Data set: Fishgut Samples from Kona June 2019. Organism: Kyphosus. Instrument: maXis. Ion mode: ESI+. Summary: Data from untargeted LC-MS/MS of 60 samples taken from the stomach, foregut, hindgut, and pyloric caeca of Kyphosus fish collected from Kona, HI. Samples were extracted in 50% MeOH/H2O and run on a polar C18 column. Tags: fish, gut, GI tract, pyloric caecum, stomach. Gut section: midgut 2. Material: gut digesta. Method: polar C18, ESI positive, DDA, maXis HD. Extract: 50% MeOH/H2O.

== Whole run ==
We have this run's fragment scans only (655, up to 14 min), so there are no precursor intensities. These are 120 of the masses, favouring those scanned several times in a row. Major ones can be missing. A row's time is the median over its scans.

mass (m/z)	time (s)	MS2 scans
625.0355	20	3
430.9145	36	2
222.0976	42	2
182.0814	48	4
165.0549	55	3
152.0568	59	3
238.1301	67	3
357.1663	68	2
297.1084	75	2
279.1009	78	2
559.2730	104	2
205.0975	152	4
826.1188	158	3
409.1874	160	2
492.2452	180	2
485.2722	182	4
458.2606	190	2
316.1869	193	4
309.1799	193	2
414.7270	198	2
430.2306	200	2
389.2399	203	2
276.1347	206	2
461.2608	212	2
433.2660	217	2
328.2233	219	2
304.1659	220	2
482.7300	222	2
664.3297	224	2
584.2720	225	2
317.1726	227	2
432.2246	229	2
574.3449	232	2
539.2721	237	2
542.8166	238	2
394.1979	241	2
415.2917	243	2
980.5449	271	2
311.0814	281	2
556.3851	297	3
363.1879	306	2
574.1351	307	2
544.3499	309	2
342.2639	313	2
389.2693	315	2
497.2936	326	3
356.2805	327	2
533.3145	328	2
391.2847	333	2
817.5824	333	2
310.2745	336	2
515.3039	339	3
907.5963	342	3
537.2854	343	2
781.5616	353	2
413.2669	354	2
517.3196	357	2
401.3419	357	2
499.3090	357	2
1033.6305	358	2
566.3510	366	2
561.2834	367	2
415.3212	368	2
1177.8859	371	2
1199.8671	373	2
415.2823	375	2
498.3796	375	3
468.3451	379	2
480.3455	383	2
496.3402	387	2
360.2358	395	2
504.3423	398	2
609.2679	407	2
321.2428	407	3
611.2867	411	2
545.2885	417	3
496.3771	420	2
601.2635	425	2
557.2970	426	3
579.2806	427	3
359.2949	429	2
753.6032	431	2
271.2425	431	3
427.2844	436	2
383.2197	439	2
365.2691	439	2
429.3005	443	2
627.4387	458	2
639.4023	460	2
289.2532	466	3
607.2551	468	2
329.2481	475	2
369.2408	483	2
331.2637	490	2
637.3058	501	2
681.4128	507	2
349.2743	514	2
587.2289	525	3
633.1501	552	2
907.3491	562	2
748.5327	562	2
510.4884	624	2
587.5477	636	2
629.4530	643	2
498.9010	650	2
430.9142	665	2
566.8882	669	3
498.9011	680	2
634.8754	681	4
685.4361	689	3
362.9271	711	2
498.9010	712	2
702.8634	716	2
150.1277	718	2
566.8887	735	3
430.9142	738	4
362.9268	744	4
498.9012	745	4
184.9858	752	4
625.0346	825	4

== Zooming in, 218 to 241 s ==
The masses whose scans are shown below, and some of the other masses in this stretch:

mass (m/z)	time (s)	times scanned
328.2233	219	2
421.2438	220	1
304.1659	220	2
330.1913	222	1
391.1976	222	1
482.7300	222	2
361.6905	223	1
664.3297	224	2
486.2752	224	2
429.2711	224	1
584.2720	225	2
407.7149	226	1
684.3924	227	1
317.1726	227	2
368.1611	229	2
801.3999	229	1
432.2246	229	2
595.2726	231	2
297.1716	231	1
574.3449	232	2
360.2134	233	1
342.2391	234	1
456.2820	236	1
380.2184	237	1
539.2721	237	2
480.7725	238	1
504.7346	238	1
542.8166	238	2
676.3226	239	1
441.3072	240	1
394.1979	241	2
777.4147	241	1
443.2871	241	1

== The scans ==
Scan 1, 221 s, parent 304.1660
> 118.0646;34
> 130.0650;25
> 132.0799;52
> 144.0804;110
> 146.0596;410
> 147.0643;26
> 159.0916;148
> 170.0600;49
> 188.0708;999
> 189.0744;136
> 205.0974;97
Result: [M+H]+ of C16H21N3O3; a weak lead is Val-trp, CC(C)C(N)C(=O)NC(Cc1c[nH]c2ccccc12)C(=O)O or something close to it. Class: Carboxylic acids and derivatives.
Peaks:
m/z 132.0799 C9H10N+ (C7H12N2O3 lost)
m/z 144.0804 C10H10N+ (C6H12N2O3 lost)
m/z 146.0596 C9H8NO+ (C7H14N2O2 lost)
m/z 159.0916 C10H11N2+ (C6H11NO3 lost)
m/z 170.0600 C11H8NO+ (C5H14N2O2 lost)
m/z 188.0708 C11H10NO2+ (C5H12N2O lost)
m/z 205.0974 C11H13N2O2+ (C5H9NO lost)

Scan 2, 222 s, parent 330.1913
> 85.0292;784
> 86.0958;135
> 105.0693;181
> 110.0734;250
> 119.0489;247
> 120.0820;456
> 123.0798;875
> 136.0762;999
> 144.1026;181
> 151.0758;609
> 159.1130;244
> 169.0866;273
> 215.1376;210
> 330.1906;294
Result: Fragments are those of a acylcarnitine. Mass fits CAR 9:2;O2, C16H27NO6, as [M+H]+.
Peaks:
m/z 85.0292 C4H5O2+
m/z 86.0958 C5H12N+
m/z 105.0693 C8H9+
m/z 119.0489 C8H7O+
m/z 123.0798 C8H11O+
m/z 136.0762 C8H10NO+ (C8H18O5 lost)
m/z 144.1026 C7H14NO2+ (C9H14O4 lost)
m/z 151.0758 C9H11O2+ (C7H17NO4 lost)
m/z 169.0866 C9H13O3+ (C7H15NO3 lost)
m/z 330.1906 precursor

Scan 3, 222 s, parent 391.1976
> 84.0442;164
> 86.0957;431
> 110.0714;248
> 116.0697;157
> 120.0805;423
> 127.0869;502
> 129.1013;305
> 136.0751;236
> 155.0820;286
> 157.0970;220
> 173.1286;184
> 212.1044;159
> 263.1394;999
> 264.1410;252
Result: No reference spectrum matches. No confident formula. Low-mass fragments fit 173.1286 C8H17N2O2+, 157.0970 C7H13N2O2+, 155.0820 C7H11N2O2+, 127.0869 C6H11N2O+, 120.0805 C8H10N+, 110.0714 C5H8N3+, 84.0442 C4H6NO+. Possible markers: 120.0805 (phenylalanine immonium), 110.0714 (histidine immonium), 84.0442 (glutamate or glutamine fragment).

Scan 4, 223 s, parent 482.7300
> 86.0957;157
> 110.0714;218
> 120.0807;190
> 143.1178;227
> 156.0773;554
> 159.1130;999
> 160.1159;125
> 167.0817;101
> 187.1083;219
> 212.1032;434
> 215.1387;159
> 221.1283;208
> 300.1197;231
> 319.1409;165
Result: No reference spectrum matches. No confident formula. Low-mass fragments fit 167.0817 C8H11N2O2+, 159.1130 C7H15N2O2+, 143.1178 C7H15N2O+, 120.0807 C8H10N+, 110.0714 C5H8N3+. Possible markers: 120.0807 (phenylalanine immonium), 110.0714 (histidine immonium).

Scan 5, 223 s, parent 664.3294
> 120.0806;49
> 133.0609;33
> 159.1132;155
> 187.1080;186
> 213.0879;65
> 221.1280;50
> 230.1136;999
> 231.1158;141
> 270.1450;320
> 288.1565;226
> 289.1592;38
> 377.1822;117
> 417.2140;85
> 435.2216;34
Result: Ion C30H46N7O10+, likely [M+H]+ of C30H45N7O10; structure open.
Peaks:
m/z 120.0806 C8H10N+
m/z 159.1132 C7H15N2O2+
m/z 187.1080 C8H15N2O3+
m/z 221.1280 C12H17N2O2+
m/z 230.1136 C9H16N3O4+
m/z 270.1450 C12H20N3O4+
Chance of each structure for C30H45N7O10 [M+H]+:
CC(C)C(NC(=O)C(N)CO)C(=O)NC(C(=O)NC(Cc1ccccc1)C(=O)N1CCCC1C(=O)NC(CC(N)=O)C(=O)O)C(C)O (in silico) (13%)
none of these (87%)

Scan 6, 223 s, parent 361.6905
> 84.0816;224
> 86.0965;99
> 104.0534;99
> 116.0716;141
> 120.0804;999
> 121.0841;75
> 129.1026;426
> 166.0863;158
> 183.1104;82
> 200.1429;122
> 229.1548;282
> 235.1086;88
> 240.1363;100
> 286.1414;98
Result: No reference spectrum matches. No confident formula. Low-mass fragments fit 129.1026 C6H13N2O+, 120.0804 C8H10N+, 86.0965 C5H12N+. Possible markers: 120.0804 (phenylalanine immonium).

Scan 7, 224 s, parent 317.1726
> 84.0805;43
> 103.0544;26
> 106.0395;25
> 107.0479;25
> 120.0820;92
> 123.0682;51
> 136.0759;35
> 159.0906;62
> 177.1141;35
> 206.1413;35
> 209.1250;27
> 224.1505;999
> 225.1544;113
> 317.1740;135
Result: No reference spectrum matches. No confident formula.

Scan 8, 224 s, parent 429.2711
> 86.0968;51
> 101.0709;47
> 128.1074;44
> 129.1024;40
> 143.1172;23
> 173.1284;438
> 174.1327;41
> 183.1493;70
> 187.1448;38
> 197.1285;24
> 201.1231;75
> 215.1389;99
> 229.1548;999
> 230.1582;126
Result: Ion C20H37N4O6+, likely [M+H]+ of C20H36N4O6; structure open.
Peaks:
m/z 86.0968 C5H12N+
m/z 101.0709 C4H9N2O+
m/z 128.1074 C7H14NO+
m/z 173.1284 C8H17N2O2+
m/z 183.1493 C10H19N2O+
m/z 201.1231 C9H17N2O3+
m/z 215.1389 C10H19N2O3+
m/z 229.1548 C11H21N2O3+
Chance of each structure for C20H36N4O6 [M+H]+:
CCC(C)C(NC(=O)C1CCCN1C(=O)C(NC(=O)C(N)C(C)O)C(C)C)C(=O)O (in silico) (7%)
CC(C)CC(NC(=O)C1CCCN1C(=O)C(NC(=O)C(N)C(C)O)C(C)C)C(=O)O (in silico) (6%)
none of these (87%)

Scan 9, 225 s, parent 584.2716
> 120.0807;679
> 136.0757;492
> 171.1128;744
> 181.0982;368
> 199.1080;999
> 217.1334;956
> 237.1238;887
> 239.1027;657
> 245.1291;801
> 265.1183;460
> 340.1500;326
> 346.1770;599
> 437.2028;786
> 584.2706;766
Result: Ion C29H38N5O8+, likely [M+H]+ of C29H37N5O8; structure open. Class: Polypeptides.
Peaks:
m/z 120.0807 C8H10N+
m/z 136.0757 C8H10NO+
m/z 171.1128 C8H15N2O2+
m/z 181.0982 C9H13N2O2+
m/z 199.1080 C9H15N2O3+
m/z 217.1334 C13H17N2O+
m/z 237.1238 C12H17N2O3+
m/z 239.1027 C11H15N2O4+
m/z 245.1291 C14H17N2O2+
m/z 265.1183 C13H17N2O4+
m/z 340.1500 C15H22N3O6+
m/z 346.1770 C18H24N3O4+
m/z 437.2028 C20H29N4O7+ (C9H9NO lost)
m/z 584.2706 precursor
Chance of each structure for C29H37N5O8 [M+H]+:
CC(O)C(NC(=O)C1CCCN1C(=O)C(N)Cc1ccccc1)C(=O)NC(Cc1ccc(O)cc1)C(=O)NCC(=O)O (in silico) (23%)
none of these (77%)

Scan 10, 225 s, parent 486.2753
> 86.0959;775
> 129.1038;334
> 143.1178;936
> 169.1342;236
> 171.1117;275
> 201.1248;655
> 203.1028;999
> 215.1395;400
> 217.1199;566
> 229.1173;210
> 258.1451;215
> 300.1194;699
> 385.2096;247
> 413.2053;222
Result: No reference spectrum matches. No confident formula. Low-mass fragments fit 169.1342 C9H17N2O+, 143.1178 C7H15N2O+, 86.0959 C5H12N+. Possible markers: 86.0959 (leucine or isoleucine immonium).

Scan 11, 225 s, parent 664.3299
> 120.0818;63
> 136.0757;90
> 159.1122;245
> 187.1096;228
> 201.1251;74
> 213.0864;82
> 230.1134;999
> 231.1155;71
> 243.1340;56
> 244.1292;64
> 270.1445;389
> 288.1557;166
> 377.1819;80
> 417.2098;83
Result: Ion C30H46N7O10+, likely [M+H]+ of C30H45N7O10; structure open. Class: Peptidomimetics.
Peaks:
m/z 120.0818 C8H10N+
m/z 136.0757 C8H10NO+
m/z 159.1122 C7H15N2O2+
m/z 187.1096 C11H13N3+•
m/z 213.0864 C9H13N2O4+
m/z 230.1134 C9H16N3O4+
m/z 243.1340 C11H19N2O4+
m/z 244.1292 C10H18N3O4+
m/z 270.1445 C12H20N3O4+
m/z 288.1557 C12H22N3O5+
m/z 417.2098 C16H29N6O7+
Chance of each structure for C30H45N7O10 [M+H]+:
CC(C)C(NC(=O)C(N)CO)C(=O)NC(C(=O)NC(Cc1ccccc1)C(=O)N1CCCC1C(=O)NC(CC(N)=O)C(=O)O)C(C)O (in silico) (13%)
none of these (87%)

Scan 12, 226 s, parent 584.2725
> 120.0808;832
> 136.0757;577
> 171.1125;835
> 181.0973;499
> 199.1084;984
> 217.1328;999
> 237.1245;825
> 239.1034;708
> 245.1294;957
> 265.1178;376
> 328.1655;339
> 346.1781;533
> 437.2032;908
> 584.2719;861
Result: Ion C29H38N5O8+, likely [M+H]+ of C29H37N5O8; structure open. Class: Polypeptides.
Peaks:
m/z 120.0808 C8H10N+
m/z 136.0757 C8H10NO+
m/z 171.1125 C8H15N2O2+
m/z 181.0973 C9H13N2O2+
m/z 199.1084 C9H15N2O3+
m/z 237.1245 C12H17N2O3+
m/z 239.1034 C11H15N2O4+
m/z 245.1294 C14H17N2O2+
m/z 265.1178 C13H17N2O4+
m/z 328.1655 C18H22N3O3+
m/z 437.2032 C20H29N4O7+ (C9H9NO lost)
m/z 584.2719 precursor
Chance of each structure for C29H37N5O8 [M+H]+:
CC(O)C(NC(=O)C1CCCN1C(=O)C(N)Cc1ccccc1)C(=O)NC(Cc1ccc(O)cc1)C(=O)NCC(=O)O (in silico) (23%)
none of these (77%)

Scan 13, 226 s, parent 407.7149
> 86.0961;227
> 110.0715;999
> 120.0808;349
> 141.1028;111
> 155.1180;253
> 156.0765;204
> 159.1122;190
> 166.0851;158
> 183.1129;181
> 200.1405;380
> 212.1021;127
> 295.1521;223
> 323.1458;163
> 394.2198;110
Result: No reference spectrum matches. No confident formula. Low-mass fragments fit 156.0765 C6H10N3O2+, 155.1180 C8H15N2O+, 141.1028 C7H13N2O+, 120.0808 C8H10N+, 110.0715 C5H8N3+, 86.0961 C5H12N+. Possible markers: 120.0808 (phenylalanine immonium), 110.0715 (histidine immonium), 86.0961 (leucine or isoleucine immonium).

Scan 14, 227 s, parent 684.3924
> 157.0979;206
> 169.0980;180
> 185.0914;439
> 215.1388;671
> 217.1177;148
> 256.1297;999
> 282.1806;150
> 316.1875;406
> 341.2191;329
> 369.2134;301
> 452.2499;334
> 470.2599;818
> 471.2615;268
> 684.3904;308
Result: Ion C31H54N7O10+, likely [M+H]+ of C31H53N7O10; structure open. Class: Polypeptides.
Peaks:
m/z 157.0979 C7H13N2O2+
m/z 169.0980 C8H13N2O2+
m/z 185.0914 C8H13N2O3+
m/z 215.1388 C10H19N2O3+
m/z 217.1177 C9H17N2O4+
m/z 256.1297 C11H18N3O4+
m/z 282.1806 C14H24N3O3+
m/z 341.2191 C16H29N4O4+
m/z 470.2599 C21H36N5O7+
m/z 684.3904 precursor

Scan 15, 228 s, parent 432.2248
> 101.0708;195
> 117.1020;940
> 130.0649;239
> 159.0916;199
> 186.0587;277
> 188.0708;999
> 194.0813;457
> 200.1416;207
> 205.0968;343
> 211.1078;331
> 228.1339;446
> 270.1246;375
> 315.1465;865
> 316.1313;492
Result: [M+H]+ of C21H29N5O5; probably CC(C)C(N)C(=O)NC(CCC(N)=O)C(=O)NC(Cc1c[nH]c2ccccc12)C(=O)O or a near isomer.
Peaks:
m/z 101.0708 C4H9N2O+
m/z 117.1020 C5H13N2O+
m/z 130.0649 C9H8N+
m/z 159.0916 C10H11N2+
m/z 188.0708 C11H10NO2+
m/z 194.0813 C10H12NO3+
m/z 205.0968 C11H13N2O2+
m/z 211.1078 C10H15N2O3+
m/z 228.1339 C10H18N3O3+
m/z 270.1246 C15H16N3O2+ (C6H14N2O3 lost)
m/z 315.1465 C16H19N4O3+ (C5H11NO2 lost)

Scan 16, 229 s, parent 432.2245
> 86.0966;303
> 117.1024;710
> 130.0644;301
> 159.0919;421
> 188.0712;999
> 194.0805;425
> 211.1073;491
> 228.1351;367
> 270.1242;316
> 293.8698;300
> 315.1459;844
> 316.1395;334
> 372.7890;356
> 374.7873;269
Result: [M+H]+ of C21H29N5O5; probably CC(C)C(N)C(=O)NC(CCC(N)=O)C(=O)NC(Cc1c[nH]c2ccccc12)C(=O)O or a near isomer.
Peaks:
m/z 86.0966 C5H12N+
m/z 117.1024 C5H13N2O+
m/z 130.0644 C9H8N+
m/z 159.0919 C10H11N2+
m/z 188.0712 C11H10NO2+
m/z 194.0805 C10H12NO3+
m/z 211.1073 C10H15N2O3+
m/z 228.1351 C10H18N3O3+
m/z 270.1242 C15H16N3O2+ (C6H14N2O3 lost)
m/z 315.1459 C16H19N4O3+ (C5H11NO2 lost)
m/z 316.1395 C15H18N5O3+ (C6H12O2 lost)

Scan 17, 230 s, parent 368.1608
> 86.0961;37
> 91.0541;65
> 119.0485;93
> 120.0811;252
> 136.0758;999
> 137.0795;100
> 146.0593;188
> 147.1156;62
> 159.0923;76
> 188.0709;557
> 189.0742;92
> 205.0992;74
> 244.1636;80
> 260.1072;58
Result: [M+H]+ of C20H21N3O4; probably YW dipeptide, NC(Cc1ccc(O)cc1)C(=O)NC(Cc1c[nH]c2ccccc12)C(=O)O or a near isomer.
Peaks:
m/z 91.0541 C7H7+
m/z 119.0485 C8H7O+
m/z 120.0811 C8H10N+
m/z 136.0758 C8H10NO+
m/z 146.0593 C9H8NO+
m/z 159.0923 C10H11N2+
m/z 188.0709 C11H10NO2+ (C9H12N2O2 lost)
m/z 260.1072 C18H14NO+ (C2H8N2O3 lost)

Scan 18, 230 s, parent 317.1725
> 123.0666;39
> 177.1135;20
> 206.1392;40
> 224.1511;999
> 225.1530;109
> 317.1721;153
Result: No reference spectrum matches. No confident formula.

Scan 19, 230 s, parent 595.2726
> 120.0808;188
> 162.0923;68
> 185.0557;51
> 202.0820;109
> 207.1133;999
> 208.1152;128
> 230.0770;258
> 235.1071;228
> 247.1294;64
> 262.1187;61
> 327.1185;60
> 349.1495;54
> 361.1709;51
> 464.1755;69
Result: Ion C26H39N6O10+, likely [M+H]+ of C26H38N6O10; structure open.
Peaks:
m/z 120.0808 C8H10N+
m/z 162.0923 C10H12NO+
m/z 185.0557 C7H9N2O4+
m/z 202.0820 C7H12N3O4+
m/z 207.1133 C11H15N2O2+
m/z 230.0770 C8H12N3O5+
m/z 235.1071 C12H15N2O3+
m/z 262.1187 C13H16N3O3+
m/z 327.1185 C14H19N2O7+
m/z 349.1495 C15H25O9+
m/z 361.1709 C14H25N4O7+

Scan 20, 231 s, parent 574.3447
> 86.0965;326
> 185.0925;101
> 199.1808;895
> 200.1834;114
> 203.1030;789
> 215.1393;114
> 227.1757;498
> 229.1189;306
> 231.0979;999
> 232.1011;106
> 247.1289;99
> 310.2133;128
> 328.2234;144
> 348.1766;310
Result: Ion C26H48N5O9+, likely [M+H]+ of C26H47N5O9; structure open.
Peaks:
m/z 86.0965 C5H12N+
m/z 185.0925 C8H13N2O3+
m/z 199.1808 C11H23N2O+
m/z 203.1030 C8H15N2O4+
m/z 215.1393 C10H19N2O3+
m/z 227.1757 C12H23N2O2+
m/z 229.1189 C10H17N2O4+
m/z 231.0979 C9H15N2O5+
m/z 247.1289 C10H19N2O5+
m/z 310.2133 C16H28N3O3+
m/z 328.2234 C16H30N3O4+
m/z 348.1766 C14H26N3O7+

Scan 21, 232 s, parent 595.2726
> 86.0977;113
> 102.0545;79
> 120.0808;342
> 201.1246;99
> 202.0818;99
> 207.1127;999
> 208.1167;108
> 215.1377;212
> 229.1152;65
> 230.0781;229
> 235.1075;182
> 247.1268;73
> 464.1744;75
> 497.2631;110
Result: Best ion formula, uncertain: C26H39N6O10+.
Peaks:
m/z 102.0545 C4H8NO2+
m/z 120.0808 C8H10N+
m/z 201.1246 C9H17N2O3+
m/z 202.0818 C7H12N3O4+
m/z 207.1127 C11H15N2O2+
m/z 229.1152 C5H17N4O6+
m/z 230.0781 C8H12N3O5+
m/z 235.1075 C12H15N2O3+
Chance of each structure for C26H38N6O10 [M+H]+:
CC(C)CC(N)C(=O)NC(CC(=O)O)C(=O)NC(CC(N)=O)C(=O)NC(Cc1ccccc1)C(=O)NC(CO)C(=O)O (15%)
CC(C)CC(NC(=O)C(CO)NC(=O)C(N)CC(N)=O)C(=O)NC(CC(=O)O)C(=O)NC(Cc1ccccc1)C(=O)O (4%)
none of these (81%)

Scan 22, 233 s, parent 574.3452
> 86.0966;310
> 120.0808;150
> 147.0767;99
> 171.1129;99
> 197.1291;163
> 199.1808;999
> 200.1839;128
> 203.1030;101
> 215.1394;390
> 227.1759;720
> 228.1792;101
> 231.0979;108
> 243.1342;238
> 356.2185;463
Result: Ion C26H48N5O9+, likely [M+H]+ of C26H47N5O9; structure open.
Peaks:
m/z 86.0966 C5H12N+
m/z 120.0808 C8H10N+
m/z 147.0767 C5H11N2O3+
m/z 171.1129 C8H15N2O2+
m/z 197.1291 C10H17N2O2+
m/z 199.1808 C11H23N2O+
m/z 203.1030 C8H15N2O4+
m/z 215.1394 C10H19N2O3+
m/z 227.1759 C12H23N2O2+
m/z 231.0979 C9H15N2O5+
m/z 243.1342 C11H19N2O4+
m/z 356.2185 C17H30N3O5+

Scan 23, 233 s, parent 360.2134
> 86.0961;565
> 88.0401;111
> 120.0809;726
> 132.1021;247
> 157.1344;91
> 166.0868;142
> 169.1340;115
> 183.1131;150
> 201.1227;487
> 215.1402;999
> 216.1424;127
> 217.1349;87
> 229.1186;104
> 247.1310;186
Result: [M+H]+ of C16H29N3O6; a weak lead is Asp-Ile-Leu, CCC(C)C(NC(=O)C(N)CC(=O)O)C(=O)NC(CC(C)C)C(=O)O or something close to it.
Peaks:
m/z 86.0961 C5H12N+
m/z 88.0401 C3H6NO2+
m/z 120.0809 C8H10N+
m/z 132.1021 C6H14NO2+
m/z 157.1344 C8H17N2O+
m/z 166.0868 C9H12NO2+ (C7H18N2O4 lost)
m/z 169.1340 C9H17N2O+ (C7H13NO5 lost)
m/z 183.1131 C9H15N2O2+ (C7H15NO4 lost)
m/z 201.1227 C9H17N2O3+ (C7H13NO3 lost)
m/z 215.1402 C10H19N2O3+ (C6H11NO3 lost)
m/z 229.1186 C10H17N2O4+ (C6H13NO2 lost)
m/z 247.1310 C13H17N3O2+•

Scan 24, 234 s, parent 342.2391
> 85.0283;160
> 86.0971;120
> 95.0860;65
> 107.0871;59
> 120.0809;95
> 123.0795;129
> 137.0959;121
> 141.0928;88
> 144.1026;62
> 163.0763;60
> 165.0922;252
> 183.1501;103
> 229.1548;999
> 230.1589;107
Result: [M+H]+ of C17H31N3O4; a weak lead is diprotin A, CCC(C)C(N)C(=O)N1CCCC1C(=O)NC(C(=O)O)C(C)CC or something close to it.
Peaks:
m/z 85.0283 C4H5O2+
m/z 86.0971 C5H12N+
m/z 95.0860 C7H11+
m/z 120.0809 C8H10N+
m/z 123.0795 C6H9N3+•
m/z 137.0959 C9H13O+
m/z 144.1026 C7H14NO2+ (C10H18N2O2 lost)
m/z 163.0763 C10H11O2+
m/z 183.1501 C10H19N2O+ (C7H13NO3 lost)
m/z 229.1548 C11H21N2O3+ (C6H11NO lost)
Chance of each structure for C17H31N3O4 [M+H]+:
diprotin A, CCC(C)C(N)C(=O)N1CCCC1C(=O)NC(C(=O)O)C(C)CC (37%)
CCC(C)C(N)C(=O)N1CCC(C(=O)NC(C(=O)O)C(C)C)CC1 (7%)
Ile-Pro-Leu, CCC(C)C(N)C(=O)N1CCCC1C(=O)NC(CC(C)C)C(=O)O (4%)
Leu-Pro-Ile, CCC(C)C(NC(=O)C1CCCN1C(=O)C(N)CC(C)C)C(=O)O (4%)
CC(C)CC(N)C(=O)N1CCC(C(=O)NC(C(=O)O)C(C)C)CC1 (4%)
none of these (44%)

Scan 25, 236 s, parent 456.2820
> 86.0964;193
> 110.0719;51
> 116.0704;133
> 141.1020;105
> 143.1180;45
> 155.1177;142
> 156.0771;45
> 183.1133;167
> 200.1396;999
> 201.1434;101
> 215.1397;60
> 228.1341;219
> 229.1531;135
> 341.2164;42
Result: Ion C21H38N5O6+, likely [M+H]+ of C21H37N5O6; structure open.
Peaks:
m/z 86.0964 C5H12N+
m/z 110.0719 C5H8N3+
m/z 116.0704 C5H10NO2+
m/z 141.1020 C7H13N2O+
m/z 143.1180 C7H15N2O+
m/z 155.1177 C8H15N2O+
m/z 156.0771 C6H10N3O2+
m/z 183.1133 C9H15N2O2+
m/z 200.1396 C9H18N3O2+
m/z 215.1397 C10H19N2O3+
m/z 228.1341 C10H18N3O3+
Chance of each structure for C21H37N5O6 [M+H]+:
CC(C)CC(NC(=O)C(N)CC(N)=O)C(=O)NC(CC(C)C)C(=O)N1CCCC1C(=O)O (in silico) (5%)
CCC(C)C(NC(=O)C(N)CC(N)=O)C(=O)NC(CC(C)C)C(=O)N1CCCC1C(=O)O (in silico) (4%)
CCC(C)C(NC(=O)C(CC(C)C)NC(=O)C(N)CC(N)=O)C(=O)N1CCCC1C(=O)O (in silico) (3%)
none of these (88%)

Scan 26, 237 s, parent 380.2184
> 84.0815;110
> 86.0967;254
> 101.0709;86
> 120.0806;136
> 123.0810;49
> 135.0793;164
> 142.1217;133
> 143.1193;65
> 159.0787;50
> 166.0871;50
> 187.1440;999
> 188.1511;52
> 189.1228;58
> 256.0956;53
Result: Ion C19H30N3O5+, likely [M+H]+ of C19H29N3O5; structure open. Class: Polypeptides.
Peaks:
m/z 84.0815 C5H10N+
m/z 86.0967 C5H12N+
m/z 101.0709 C4H9N2O+
m/z 120.0806 C8H10N+
m/z 123.0810 C8H11O+
m/z 135.0793 C7H9N3+•
m/z 166.0871 C9H12NO2+
m/z 187.1440 C9H19N2O2+ (C10H11NO3 lost)
m/z 189.1228 C8H17N2O3+ (C11H13NO2 lost)
Chance of each structure for C19H29N3O5 [M+H]+:
Thr-Ile-Phe, CCC(C)C(NC(=O)C(N)C(C)O)C(=O)NC(Cc1ccccc1)C(=O)O (44%)
Thr-Leu-Phe, CC(C)CC(NC(=O)C(N)C(C)O)C(=O)NC(Cc1ccccc1)C(=O)O (7%)
none of these (49%)

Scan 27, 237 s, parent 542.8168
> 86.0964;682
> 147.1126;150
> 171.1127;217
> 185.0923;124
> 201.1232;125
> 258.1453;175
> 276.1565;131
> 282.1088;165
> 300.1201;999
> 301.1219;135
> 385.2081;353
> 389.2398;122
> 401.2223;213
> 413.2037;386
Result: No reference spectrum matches. No confident formula. Low-mass fragments fit 147.1126 C6H15N2O2+, 86.0964 C5H12N+. Possible markers: 86.0964 (leucine or isoleucine immonium).

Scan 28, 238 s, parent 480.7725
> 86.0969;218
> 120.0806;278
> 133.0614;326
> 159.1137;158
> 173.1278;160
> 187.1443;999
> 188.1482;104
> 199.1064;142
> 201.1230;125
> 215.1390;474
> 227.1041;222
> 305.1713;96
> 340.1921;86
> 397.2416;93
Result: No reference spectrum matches. No confident formula. Low-mass fragments fit 120.0806 C8H10N+, 86.0969 C5H12N+. Possible markers: 120.0806 (phenylalanine immonium), 86.0969 (leucine or isoleucine immonium).

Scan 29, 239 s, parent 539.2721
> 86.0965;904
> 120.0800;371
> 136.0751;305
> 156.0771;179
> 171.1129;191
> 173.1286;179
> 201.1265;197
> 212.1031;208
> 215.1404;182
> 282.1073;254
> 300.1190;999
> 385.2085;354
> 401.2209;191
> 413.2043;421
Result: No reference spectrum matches. No confident formula. Low-mass fragments fit 173.1286 C8H17N2O2+, 171.1129 C8H15N2O2+, 156.0771 C6H10N3O2+, 86.0965 C5H12N+. Possible markers: 86.0965 (leucine or isoleucine immonium).

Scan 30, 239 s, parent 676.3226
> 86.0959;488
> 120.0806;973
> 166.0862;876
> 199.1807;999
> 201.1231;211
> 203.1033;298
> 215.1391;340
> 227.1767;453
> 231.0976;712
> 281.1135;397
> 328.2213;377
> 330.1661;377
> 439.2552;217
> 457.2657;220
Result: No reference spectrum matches. Candidate ion formulas, none certain: C35H47N3NaO9+, score 0.12. Low-mass fragments fit 120.0806 C8H10N+, 86.0959 C5H12N+. Possible markers: 120.0806 (phenylalanine immonium), 86.0959 (leucine or isoleucine immonium).

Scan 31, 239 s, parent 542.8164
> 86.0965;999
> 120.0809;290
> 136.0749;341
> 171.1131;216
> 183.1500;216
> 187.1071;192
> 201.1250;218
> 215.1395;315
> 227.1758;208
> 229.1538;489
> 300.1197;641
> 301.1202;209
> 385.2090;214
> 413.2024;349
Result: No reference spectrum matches. No confident formula. Low-mass fragments fit 171.1131 C8H15N2O2+, 120.0809 C8H10N+, 86.0965 C5H12N+. Possible markers: 120.0809 (phenylalanine immonium), 86.0965 (leucine or isoleucine immonium).

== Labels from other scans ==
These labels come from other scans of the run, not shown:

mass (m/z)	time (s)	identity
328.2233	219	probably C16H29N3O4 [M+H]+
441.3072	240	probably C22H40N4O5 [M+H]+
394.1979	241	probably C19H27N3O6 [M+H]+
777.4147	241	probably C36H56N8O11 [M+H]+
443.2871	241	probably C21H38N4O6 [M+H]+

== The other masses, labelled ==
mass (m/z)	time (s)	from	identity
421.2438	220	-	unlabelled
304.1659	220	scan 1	tentatively Val-trp or an isomer, C16H21N3O3 [M+H]+
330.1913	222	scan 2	CAR 9:2;O2, C16H27NO6 [M+H]+
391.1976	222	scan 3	unlabelled
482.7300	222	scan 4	unlabelled
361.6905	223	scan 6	unlabelled
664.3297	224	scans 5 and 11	probably C30H45N7O10 [M+H]+
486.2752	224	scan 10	unlabelled
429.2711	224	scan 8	probably C20H36N4O6 [M+H]+
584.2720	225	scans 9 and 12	probably C29H37N5O8 [M+H]+
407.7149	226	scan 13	unlabelled
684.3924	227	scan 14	probably C31H53N7O10 [M+H]+
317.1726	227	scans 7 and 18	unlabelled
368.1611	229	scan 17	likely YW dipeptide or an isomer, C20H21N3O4 [M+H]+
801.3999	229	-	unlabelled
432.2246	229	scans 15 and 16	likely CC(C)C(N)C(=O)NC(CCC(N)=O)C(=O)NC(Cc1c[nH]c2ccccc12)C(=O)O or an isomer, C21H29N5O5 [M+H]+
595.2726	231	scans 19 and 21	probably C26H38N6O10 [M+H]+
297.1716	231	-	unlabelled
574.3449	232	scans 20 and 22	probably C26H47N5O9 [M+H]+
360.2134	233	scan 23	tentatively Asp-Ile-Leu or an isomer, C16H29N3O6 [M+H]+
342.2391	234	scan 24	tentatively diprotin A or an isomer, C17H31N3O4 [M+H]+
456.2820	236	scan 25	probably C21H37N5O6 [M+H]+
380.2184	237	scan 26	probably C19H29N3O5 [M+H]+
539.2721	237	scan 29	unlabelled
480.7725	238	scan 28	unlabelled
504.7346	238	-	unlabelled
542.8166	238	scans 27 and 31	unlabelled
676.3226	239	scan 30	unlabelled